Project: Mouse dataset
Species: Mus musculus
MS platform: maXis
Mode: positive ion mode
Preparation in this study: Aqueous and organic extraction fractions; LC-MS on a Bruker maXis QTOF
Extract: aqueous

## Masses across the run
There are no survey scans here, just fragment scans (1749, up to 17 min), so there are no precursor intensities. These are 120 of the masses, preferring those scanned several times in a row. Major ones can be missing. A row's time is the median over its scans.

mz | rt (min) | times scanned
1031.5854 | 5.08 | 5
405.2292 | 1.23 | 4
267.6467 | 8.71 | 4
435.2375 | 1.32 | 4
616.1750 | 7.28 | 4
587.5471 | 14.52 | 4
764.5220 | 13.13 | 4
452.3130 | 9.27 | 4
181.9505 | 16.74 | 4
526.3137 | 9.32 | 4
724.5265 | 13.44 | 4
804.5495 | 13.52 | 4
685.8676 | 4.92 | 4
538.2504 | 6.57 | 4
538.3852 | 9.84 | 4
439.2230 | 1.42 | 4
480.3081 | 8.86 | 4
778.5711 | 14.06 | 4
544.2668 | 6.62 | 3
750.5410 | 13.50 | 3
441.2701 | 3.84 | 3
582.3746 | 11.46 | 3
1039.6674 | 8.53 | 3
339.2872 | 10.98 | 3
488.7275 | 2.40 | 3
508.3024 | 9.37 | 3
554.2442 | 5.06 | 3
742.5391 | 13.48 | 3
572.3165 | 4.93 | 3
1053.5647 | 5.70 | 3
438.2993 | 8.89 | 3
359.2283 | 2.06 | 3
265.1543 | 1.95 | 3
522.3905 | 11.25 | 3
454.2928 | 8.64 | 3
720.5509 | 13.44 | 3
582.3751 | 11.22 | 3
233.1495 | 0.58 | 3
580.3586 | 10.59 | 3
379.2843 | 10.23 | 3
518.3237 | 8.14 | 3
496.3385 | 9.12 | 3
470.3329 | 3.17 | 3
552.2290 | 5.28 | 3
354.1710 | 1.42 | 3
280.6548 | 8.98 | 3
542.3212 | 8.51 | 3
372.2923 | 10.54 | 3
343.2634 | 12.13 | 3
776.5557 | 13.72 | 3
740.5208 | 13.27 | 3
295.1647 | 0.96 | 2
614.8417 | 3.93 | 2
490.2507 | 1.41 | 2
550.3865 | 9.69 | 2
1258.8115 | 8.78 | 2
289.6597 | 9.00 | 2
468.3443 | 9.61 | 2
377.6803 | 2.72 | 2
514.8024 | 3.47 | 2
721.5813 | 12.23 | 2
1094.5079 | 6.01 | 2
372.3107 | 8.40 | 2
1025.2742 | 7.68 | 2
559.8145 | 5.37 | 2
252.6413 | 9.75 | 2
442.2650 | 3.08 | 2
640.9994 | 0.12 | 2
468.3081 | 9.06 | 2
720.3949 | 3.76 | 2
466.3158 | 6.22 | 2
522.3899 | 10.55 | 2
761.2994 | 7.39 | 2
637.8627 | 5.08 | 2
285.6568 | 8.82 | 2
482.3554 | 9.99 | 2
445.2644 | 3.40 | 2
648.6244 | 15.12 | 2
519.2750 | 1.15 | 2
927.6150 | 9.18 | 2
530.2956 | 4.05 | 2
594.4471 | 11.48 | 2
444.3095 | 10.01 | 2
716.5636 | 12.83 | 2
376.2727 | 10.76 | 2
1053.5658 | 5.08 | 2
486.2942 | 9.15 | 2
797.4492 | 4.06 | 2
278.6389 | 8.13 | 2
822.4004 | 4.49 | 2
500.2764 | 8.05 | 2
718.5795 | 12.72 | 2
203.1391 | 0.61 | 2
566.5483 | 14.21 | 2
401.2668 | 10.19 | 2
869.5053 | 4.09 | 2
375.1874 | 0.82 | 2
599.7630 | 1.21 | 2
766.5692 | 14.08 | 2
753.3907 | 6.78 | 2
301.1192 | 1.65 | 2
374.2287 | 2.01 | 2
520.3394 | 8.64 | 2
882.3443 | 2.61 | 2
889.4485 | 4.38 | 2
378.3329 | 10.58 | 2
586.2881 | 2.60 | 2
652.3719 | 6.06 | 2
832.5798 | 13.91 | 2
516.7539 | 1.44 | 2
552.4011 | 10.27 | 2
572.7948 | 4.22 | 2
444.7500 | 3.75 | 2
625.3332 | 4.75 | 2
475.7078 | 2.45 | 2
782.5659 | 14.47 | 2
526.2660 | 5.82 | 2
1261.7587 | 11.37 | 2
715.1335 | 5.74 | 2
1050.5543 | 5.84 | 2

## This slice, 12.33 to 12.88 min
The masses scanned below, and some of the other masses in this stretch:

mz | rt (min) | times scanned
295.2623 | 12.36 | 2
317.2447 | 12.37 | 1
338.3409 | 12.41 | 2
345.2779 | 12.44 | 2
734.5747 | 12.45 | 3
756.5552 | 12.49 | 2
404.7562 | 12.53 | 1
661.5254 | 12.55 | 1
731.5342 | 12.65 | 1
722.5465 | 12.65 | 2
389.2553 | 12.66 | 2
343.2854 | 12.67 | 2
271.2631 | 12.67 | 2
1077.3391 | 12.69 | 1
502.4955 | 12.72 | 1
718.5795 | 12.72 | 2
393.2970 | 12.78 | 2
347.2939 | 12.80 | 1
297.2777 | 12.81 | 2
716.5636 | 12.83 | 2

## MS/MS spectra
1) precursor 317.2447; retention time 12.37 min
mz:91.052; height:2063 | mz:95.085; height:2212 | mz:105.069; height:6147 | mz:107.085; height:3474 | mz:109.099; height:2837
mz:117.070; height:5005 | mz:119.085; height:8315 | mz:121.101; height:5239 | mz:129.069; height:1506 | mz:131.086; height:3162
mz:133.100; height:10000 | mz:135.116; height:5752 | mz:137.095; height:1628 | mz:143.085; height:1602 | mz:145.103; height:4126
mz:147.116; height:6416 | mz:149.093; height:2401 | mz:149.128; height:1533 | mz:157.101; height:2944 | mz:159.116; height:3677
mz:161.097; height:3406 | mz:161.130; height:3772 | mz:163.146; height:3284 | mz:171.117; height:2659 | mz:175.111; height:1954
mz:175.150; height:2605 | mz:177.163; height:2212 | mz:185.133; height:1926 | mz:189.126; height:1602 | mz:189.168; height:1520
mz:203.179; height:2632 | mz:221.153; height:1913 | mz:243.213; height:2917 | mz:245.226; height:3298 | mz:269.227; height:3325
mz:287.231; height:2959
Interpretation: Tentatively the lipid FA 18:2 methyl ester (C19H34O2, [M+Na]+). This ion alone may not settle the call. (p = 0.66).
Assigned peaks: 245.226 C18H29+; 203.179 C15H23+; 189.126 C11H18NaO+; 177.163 C13H21+; 159.116 C12H15+; 149.093 C8H14NaO+; 147.116 C11H15+; 137.095 C9H13O+; 135.116 C10H15+; 133.100 C10H13+; 131.086 C10H11+; 121.101 C9H13+; 119.085 C9H11+; 117.070 C9H9+; 107.085 C8H11+; 105.069 C8H9+; 95.085 C7H11+

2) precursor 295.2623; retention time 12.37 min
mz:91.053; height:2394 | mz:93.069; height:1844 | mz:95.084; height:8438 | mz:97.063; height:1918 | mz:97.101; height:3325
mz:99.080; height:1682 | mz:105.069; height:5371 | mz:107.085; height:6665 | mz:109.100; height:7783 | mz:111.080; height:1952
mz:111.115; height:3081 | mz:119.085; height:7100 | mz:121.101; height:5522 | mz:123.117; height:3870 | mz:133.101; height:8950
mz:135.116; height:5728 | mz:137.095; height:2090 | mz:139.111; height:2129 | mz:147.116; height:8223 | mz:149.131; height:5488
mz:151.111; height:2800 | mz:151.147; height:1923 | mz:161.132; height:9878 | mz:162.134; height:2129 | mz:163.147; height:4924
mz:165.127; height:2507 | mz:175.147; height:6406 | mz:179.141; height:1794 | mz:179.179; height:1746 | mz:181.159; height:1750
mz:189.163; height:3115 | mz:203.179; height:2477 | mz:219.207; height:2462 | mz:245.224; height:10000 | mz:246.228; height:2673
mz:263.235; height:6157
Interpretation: Appears at about the same time as scan 1, and together they fit one molecule, C19H34O2, as [M+Na]+ there and [M+H]+ here. The ion is then C19H35O2+.
Assigned peaks: 263.235 C18H31O+ (loss of CH4O); 245.224 C18H29+; 181.159 C12H21O+; 179.179 C13H23+; 165.127 C11H17O+; 163.147 C12H19+; 161.132 C12H17+; 151.111 C10H15O+; 149.131 C11H17+; 147.116 C11H15+; 139.111 C9H15O+; 137.095 C9H13O+; 135.116 C10H15+; 133.101 C10H13+; 123.117 C9H15+; 121.101 C9H13+; 119.085 C9H11+; 111.080 C7H11O+; 109.100 C8H13+; 107.085 C8H11+; 105.069 C8H9+; 99.080 C6H11O+; 97.101 C7H13+; 95.084 C7H11+; 93.069 C7H9+; 91.053 C7H7+

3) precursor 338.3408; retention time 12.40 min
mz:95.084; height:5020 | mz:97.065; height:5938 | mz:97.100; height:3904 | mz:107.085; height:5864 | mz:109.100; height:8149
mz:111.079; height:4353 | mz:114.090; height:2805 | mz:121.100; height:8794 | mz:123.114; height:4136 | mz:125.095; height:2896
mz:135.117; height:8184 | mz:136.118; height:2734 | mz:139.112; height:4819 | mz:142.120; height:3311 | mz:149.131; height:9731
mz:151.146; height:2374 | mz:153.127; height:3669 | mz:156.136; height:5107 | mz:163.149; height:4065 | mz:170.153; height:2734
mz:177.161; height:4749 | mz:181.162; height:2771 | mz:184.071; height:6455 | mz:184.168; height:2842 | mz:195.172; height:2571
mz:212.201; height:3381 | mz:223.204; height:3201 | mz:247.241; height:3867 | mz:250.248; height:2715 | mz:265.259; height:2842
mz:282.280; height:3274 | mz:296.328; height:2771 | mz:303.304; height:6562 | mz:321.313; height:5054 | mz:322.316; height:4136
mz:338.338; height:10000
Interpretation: Precursor loses NH3 to 321.313, H2O + NH3 to 303.304, C4H8 to 282.280. Small ions: 135.117 C10H15+, 109.100 C8H13+, 107.085 C8H11+.

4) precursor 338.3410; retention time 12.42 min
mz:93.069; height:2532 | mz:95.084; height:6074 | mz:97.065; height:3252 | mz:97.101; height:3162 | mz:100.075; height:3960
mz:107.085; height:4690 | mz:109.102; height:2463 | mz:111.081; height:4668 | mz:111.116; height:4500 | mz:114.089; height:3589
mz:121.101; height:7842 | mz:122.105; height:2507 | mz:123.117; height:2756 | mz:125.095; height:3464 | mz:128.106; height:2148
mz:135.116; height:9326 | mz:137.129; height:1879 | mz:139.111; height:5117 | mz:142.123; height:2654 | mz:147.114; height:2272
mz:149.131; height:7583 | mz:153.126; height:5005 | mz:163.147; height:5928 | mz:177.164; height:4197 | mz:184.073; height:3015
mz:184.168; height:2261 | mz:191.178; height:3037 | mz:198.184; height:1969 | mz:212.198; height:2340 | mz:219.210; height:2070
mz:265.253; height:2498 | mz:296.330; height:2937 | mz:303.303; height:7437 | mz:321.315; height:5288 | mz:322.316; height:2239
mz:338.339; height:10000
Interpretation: Tentative: FA 22:1 amide (C22H43NO, [M+H]+).
Assigned peaks: 338.339 C22H44NO+ precursor; 321.315 C22H41O+ (loss of NH3); 303.303 C22H39+ (loss of H2O + NH3); 296.330 C20H42N+ (loss of C2H2O); 198.184 C12H24NO+; 184.168 C11H22NO+; 177.164 C13H21+; 163.147 C12H19+; 153.126 C10H17O+; 149.131 C11H17+; 142.123 C8H16NO+; 139.111 C9H15O+; 135.116 C10H15+; 128.106 C7H14NO+; 125.095 C8H13O+; 123.117 C9H15+; 121.101 C9H13+; 111.116 C8H15+; 107.085 C8H11+; 100.075 C5H10NO+; 97.101 C7H13+

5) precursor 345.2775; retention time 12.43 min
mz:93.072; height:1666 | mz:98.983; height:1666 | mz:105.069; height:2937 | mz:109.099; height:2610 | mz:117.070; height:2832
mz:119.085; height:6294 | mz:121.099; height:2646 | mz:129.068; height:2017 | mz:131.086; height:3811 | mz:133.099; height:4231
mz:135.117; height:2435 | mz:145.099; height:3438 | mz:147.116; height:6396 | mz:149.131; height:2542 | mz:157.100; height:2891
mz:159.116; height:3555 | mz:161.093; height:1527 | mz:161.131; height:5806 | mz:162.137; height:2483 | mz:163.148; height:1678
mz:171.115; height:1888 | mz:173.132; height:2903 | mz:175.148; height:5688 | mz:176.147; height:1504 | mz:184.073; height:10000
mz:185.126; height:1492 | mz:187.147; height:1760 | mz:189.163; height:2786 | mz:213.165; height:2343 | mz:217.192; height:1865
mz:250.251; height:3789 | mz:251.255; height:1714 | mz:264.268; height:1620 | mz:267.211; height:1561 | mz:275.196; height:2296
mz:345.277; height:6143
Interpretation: Small ions: 173.132 C13H17+, 163.148 C12H19+, 161.131 C12H17+, 159.116 C12H15+, 157.100 C12H13+, 147.116 C11H15+, 135.117 C10H15+, 131.086 C10H11+, 119.085 C9H11+, 117.070 C9H9+, 105.069 C8H9+.

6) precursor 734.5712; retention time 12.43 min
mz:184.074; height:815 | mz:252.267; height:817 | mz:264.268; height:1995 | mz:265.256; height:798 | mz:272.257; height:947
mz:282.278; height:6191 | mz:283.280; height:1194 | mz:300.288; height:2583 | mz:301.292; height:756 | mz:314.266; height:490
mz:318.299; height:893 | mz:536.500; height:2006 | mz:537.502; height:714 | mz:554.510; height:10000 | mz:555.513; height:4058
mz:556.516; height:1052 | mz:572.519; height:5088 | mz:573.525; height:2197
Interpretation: Likely formula C40H79NO10 ([M+H]+, ion C40H80NO10+). (p = 0.97).
Assigned peaks: 554.510 C34H68NO4+; 536.500 C34H66NO3+; 318.299 C18H40NO3+; 300.288 C18H38NO2+; 282.278 C18H36NO+; 272.257 C16H34NO2+; 264.268 C18H34N+; 252.267 C17H34N+

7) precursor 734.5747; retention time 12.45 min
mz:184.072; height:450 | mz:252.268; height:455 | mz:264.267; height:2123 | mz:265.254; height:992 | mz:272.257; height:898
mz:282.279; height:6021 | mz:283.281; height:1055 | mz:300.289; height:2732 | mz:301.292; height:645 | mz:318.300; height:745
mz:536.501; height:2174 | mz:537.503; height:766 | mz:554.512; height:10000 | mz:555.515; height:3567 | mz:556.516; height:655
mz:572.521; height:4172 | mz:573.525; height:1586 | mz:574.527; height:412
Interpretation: Likely formula C40H79NO10 ([M+H]+, ion C40H80NO10+). (p = 0.97). Likely class: Sphingolipids.
Assigned peaks: 572.521 C34H70NO5+; 554.512 C34H68NO4+; 536.501 C34H66NO3+; 318.300 C18H40NO3+; 300.289 C18H38NO2+; 282.279 C18H36NO+; 272.257 C16H34NO2+; 265.254 C18H33O+; 264.267 C18H34N+; 252.268 C17H34N+

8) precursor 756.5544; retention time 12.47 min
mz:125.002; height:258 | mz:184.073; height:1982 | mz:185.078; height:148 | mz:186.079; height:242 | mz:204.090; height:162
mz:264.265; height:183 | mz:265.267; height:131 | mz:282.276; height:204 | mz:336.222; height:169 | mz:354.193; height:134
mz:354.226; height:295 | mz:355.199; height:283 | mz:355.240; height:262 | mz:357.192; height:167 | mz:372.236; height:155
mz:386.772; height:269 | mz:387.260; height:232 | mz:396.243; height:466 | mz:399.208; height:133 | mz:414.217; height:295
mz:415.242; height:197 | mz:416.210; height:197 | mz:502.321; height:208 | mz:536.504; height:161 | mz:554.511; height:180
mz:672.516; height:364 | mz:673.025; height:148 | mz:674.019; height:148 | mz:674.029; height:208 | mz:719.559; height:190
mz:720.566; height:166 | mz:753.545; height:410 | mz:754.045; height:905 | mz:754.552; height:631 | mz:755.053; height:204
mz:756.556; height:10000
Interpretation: Appears at about the same time as scan 6, and the two masses fit one molecule, C40H79NO10, as [M+H]+ there and [M+Na]+ here. Without that clue: [M+H]+ of PC 34:3, C42H78NO8P (rule-based lipid annotation). Sum composition; the individual chains are not resolved.
Assigned peaks: 756.556 C42H79NO8P+ precursor; 554.511 C34H68NO4+; 536.504 C34H66NO3+; 414.217 C24H33NO3P+; 354.226 C19H32NO5+; 184.073 C5H15NO4P+

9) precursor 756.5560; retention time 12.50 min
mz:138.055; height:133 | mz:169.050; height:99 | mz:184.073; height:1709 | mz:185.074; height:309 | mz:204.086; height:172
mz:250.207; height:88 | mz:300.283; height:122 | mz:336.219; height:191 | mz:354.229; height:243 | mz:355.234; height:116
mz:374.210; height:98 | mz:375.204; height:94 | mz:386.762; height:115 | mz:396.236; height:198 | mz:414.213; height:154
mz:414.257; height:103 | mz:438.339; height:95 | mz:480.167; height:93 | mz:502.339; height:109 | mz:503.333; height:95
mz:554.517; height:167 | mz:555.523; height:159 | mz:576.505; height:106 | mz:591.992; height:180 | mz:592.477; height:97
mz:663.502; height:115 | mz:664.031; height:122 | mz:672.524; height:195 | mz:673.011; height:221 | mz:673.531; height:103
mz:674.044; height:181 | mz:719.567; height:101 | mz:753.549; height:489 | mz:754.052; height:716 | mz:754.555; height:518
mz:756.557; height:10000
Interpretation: Appears at about the same time as scan 6, and the two masses fit one molecule, C40H79NO10, as [M+H]+ there and [M+Na]+ here. Without that clue: Lipid: PC 34:3 (C42H78NO8P, [M+H]+). Sum composition; the individual chains are not resolved.
Assigned peaks: 354.229 C20H35O3P+•; 204.086 C8H14NO5+; 184.073 C5H15NO4P+; 169.050 C8H9O4+; 138.055 C7H8NO2+

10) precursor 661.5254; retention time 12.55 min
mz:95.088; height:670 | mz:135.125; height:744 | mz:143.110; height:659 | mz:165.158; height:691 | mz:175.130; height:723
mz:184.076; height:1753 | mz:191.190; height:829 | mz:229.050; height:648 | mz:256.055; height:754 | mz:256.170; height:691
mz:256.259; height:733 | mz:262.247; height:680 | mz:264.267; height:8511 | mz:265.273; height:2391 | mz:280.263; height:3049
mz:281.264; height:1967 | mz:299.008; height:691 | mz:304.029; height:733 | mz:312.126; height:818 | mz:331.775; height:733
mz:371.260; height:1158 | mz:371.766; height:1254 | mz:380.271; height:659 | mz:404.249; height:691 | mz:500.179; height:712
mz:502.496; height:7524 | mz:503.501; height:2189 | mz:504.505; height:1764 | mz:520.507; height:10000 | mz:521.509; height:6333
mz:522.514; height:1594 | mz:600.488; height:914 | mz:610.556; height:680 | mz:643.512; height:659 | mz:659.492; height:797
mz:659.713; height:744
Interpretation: Composition C36H74N2O6P+; not identified further. (p = 0.99).
Assigned peaks: 643.512 C36H72N2O5P+ (loss of H2O); 520.507 C34H66NO2+; 502.496 C34H64NO+; 280.263 C18H34NO+; 264.267 C18H34N+; 256.170 C17H22NO+; 184.076 C12H10NO+

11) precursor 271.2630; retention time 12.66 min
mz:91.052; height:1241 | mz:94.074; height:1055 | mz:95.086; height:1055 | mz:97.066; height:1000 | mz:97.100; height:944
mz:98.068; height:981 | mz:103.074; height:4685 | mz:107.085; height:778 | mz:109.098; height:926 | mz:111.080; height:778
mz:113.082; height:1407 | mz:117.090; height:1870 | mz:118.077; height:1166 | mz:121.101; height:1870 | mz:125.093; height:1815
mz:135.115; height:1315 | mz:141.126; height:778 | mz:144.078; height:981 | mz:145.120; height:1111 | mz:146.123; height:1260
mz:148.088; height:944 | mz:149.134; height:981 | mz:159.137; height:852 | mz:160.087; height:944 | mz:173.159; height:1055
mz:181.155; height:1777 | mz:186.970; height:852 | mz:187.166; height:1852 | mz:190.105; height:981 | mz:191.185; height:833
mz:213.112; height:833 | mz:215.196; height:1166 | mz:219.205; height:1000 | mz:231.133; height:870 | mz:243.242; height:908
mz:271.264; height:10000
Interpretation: [M+H]+ of C17H34O2; probably Methyl hexadecanoate, CCCCCCCCCCCCCCCC(=O)OC or a near isomer.

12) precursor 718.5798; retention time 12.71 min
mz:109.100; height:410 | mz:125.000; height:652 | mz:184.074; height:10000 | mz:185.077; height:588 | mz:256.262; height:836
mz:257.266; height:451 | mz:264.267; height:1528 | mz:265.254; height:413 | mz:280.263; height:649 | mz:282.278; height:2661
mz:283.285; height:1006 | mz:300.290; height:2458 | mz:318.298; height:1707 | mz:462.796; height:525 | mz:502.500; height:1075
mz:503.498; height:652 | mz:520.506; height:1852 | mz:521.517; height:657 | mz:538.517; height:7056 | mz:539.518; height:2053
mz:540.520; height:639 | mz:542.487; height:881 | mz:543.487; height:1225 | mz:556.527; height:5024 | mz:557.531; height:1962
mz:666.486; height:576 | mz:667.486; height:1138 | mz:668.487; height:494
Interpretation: Ion C40H80NO9+; neutral C40H79NO9, RDBE 2; structure open.
Assigned peaks: 556.527 C34H70NO4+; 538.517 C34H68NO3+; 520.506 C34H66NO2+; 318.298 C18H40NO3+; 300.290 C18H38NO2+; 282.278 C18H36NO+; 280.263 C18H34NO+; 264.267 C18H34N+; 256.262 C16H34NO+

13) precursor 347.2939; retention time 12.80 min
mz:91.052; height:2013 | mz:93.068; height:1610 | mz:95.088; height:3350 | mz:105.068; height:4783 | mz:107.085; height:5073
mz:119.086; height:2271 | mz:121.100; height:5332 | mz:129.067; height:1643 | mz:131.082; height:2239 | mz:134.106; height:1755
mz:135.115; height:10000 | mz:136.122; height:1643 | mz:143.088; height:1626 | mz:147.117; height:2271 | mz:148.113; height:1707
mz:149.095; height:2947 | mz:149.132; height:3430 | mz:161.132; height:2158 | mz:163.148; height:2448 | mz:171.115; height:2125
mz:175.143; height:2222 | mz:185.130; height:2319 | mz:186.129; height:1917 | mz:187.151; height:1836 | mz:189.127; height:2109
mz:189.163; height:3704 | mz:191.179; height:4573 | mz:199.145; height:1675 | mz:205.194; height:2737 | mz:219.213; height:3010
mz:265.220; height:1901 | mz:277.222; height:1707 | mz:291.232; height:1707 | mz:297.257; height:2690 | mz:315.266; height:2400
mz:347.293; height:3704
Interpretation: Best ion formula, uncertain: C23H39O2+.

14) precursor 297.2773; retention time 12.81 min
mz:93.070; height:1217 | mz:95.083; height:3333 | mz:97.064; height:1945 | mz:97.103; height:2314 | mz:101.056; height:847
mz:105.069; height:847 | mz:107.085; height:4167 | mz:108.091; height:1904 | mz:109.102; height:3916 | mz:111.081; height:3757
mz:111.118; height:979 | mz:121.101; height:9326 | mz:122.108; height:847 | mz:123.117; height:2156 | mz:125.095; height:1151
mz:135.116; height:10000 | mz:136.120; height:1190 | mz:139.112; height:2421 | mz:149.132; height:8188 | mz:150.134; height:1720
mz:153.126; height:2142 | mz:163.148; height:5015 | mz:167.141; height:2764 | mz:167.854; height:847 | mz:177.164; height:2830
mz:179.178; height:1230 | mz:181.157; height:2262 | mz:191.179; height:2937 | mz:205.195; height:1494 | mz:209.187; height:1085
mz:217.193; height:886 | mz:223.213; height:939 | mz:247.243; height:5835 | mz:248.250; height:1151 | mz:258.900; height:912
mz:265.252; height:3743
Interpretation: Tentatively the lipid FA 18:1 methyl ester (C19H36O2, [M+H]+). (p = 0.55).
Assigned peaks: 265.252 C18H33O+ (loss of CH4O); 247.243 C18H31+; 163.148 C12H19+; 149.132 C11H17+; 139.112 C9H15O+; 135.116 C10H15+; 125.095 C8H13O+; 123.117 C9H15+; 121.101 C9H13+; 111.118 C8H15+; 111.081 C7H11O+; 109.102 C8H13+; 107.085 C8H11+; 105.069 C8H9+; 97.064 C6H9O+; 93.070 C7H9+

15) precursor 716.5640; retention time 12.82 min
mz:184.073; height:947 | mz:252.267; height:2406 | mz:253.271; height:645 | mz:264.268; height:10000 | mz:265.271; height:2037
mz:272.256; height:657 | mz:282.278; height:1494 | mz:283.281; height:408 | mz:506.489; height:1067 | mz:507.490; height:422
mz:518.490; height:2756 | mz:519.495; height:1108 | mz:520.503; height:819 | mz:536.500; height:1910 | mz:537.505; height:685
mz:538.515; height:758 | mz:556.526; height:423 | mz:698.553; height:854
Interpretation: Likely formula C40H77NO9 ([M+H]+, ion C40H78NO9+). (p = 1.00).
Assigned peaks: 698.553 C40H76NO8+ (loss of H2O); 556.526 C34H70NO4+; 538.515 C34H68NO3+; 536.500 C34H66NO3+; 518.490 C34H64NO2+; 506.489 C33H64NO2+; 282.278 C18H36NO+; 272.256 C16H34NO2+; 264.268 C18H34N+; 252.267 C17H34N+

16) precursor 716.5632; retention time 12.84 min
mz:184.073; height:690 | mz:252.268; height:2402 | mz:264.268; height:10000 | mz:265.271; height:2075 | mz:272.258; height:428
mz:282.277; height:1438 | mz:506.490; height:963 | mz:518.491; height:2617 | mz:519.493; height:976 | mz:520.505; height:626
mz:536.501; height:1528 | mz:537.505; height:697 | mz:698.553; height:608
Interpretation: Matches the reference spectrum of HexCer 34:1;O3: C40H77NO9, ion [M+H]+.
Assigned peaks: 536.501 C34H66NO3+; 518.491 C34H64NO2+; 506.490 C33H64NO2+; 282.277 C18H36NO+; 272.258 C16H34NO2+; 264.268 C18H34N+; 252.268 C17H34N+

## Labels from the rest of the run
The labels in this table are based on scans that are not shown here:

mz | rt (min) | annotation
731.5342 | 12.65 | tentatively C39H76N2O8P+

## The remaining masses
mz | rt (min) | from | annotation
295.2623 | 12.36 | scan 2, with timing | probably [M+H]+ of the molecule that gives 317.2447 (tentatively FA 18:2 methyl ester)
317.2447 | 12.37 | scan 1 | tentatively FA 18:2 methyl ester, C19H34O2 [M+Na]+
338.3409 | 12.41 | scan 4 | tentatively FA 22:1 amide or an isomer, C22H43NO [M+H]+, usually a lab contaminant
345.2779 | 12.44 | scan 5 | unknown
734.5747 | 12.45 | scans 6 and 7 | probably C40H79NO10 [M+H]+
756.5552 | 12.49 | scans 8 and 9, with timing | PC 34:3, C42H78NO8P [M+H]+, though it may just be [M+Na]+ of the molecule that gives 734.5747 (C40H79NO10)
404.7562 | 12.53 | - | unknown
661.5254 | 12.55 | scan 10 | C36H74N2O6P+
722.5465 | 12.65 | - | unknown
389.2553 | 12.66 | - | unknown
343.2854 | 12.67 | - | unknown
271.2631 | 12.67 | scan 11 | likely Methyl hexadecanoate or an isomer, C17H34O2 [M+H]+
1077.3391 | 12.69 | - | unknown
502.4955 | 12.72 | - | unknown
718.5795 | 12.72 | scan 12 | C40H80NO9+
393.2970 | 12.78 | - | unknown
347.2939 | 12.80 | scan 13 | tentatively C23H39O2+
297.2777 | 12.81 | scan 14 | tentatively FA 18:1 methyl ester, C19H36O2 [M+H]+
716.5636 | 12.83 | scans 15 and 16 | putatively HexCer 34:1;O3, C40H77NO9 [M+H]+

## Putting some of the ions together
- At 12.37 min, 2 masses probably come from one molecule, tentatively FA 18:2 methyl ester (C19H34O2): 317.2447 [M+Na]+ and 295.2623 [M+H]+.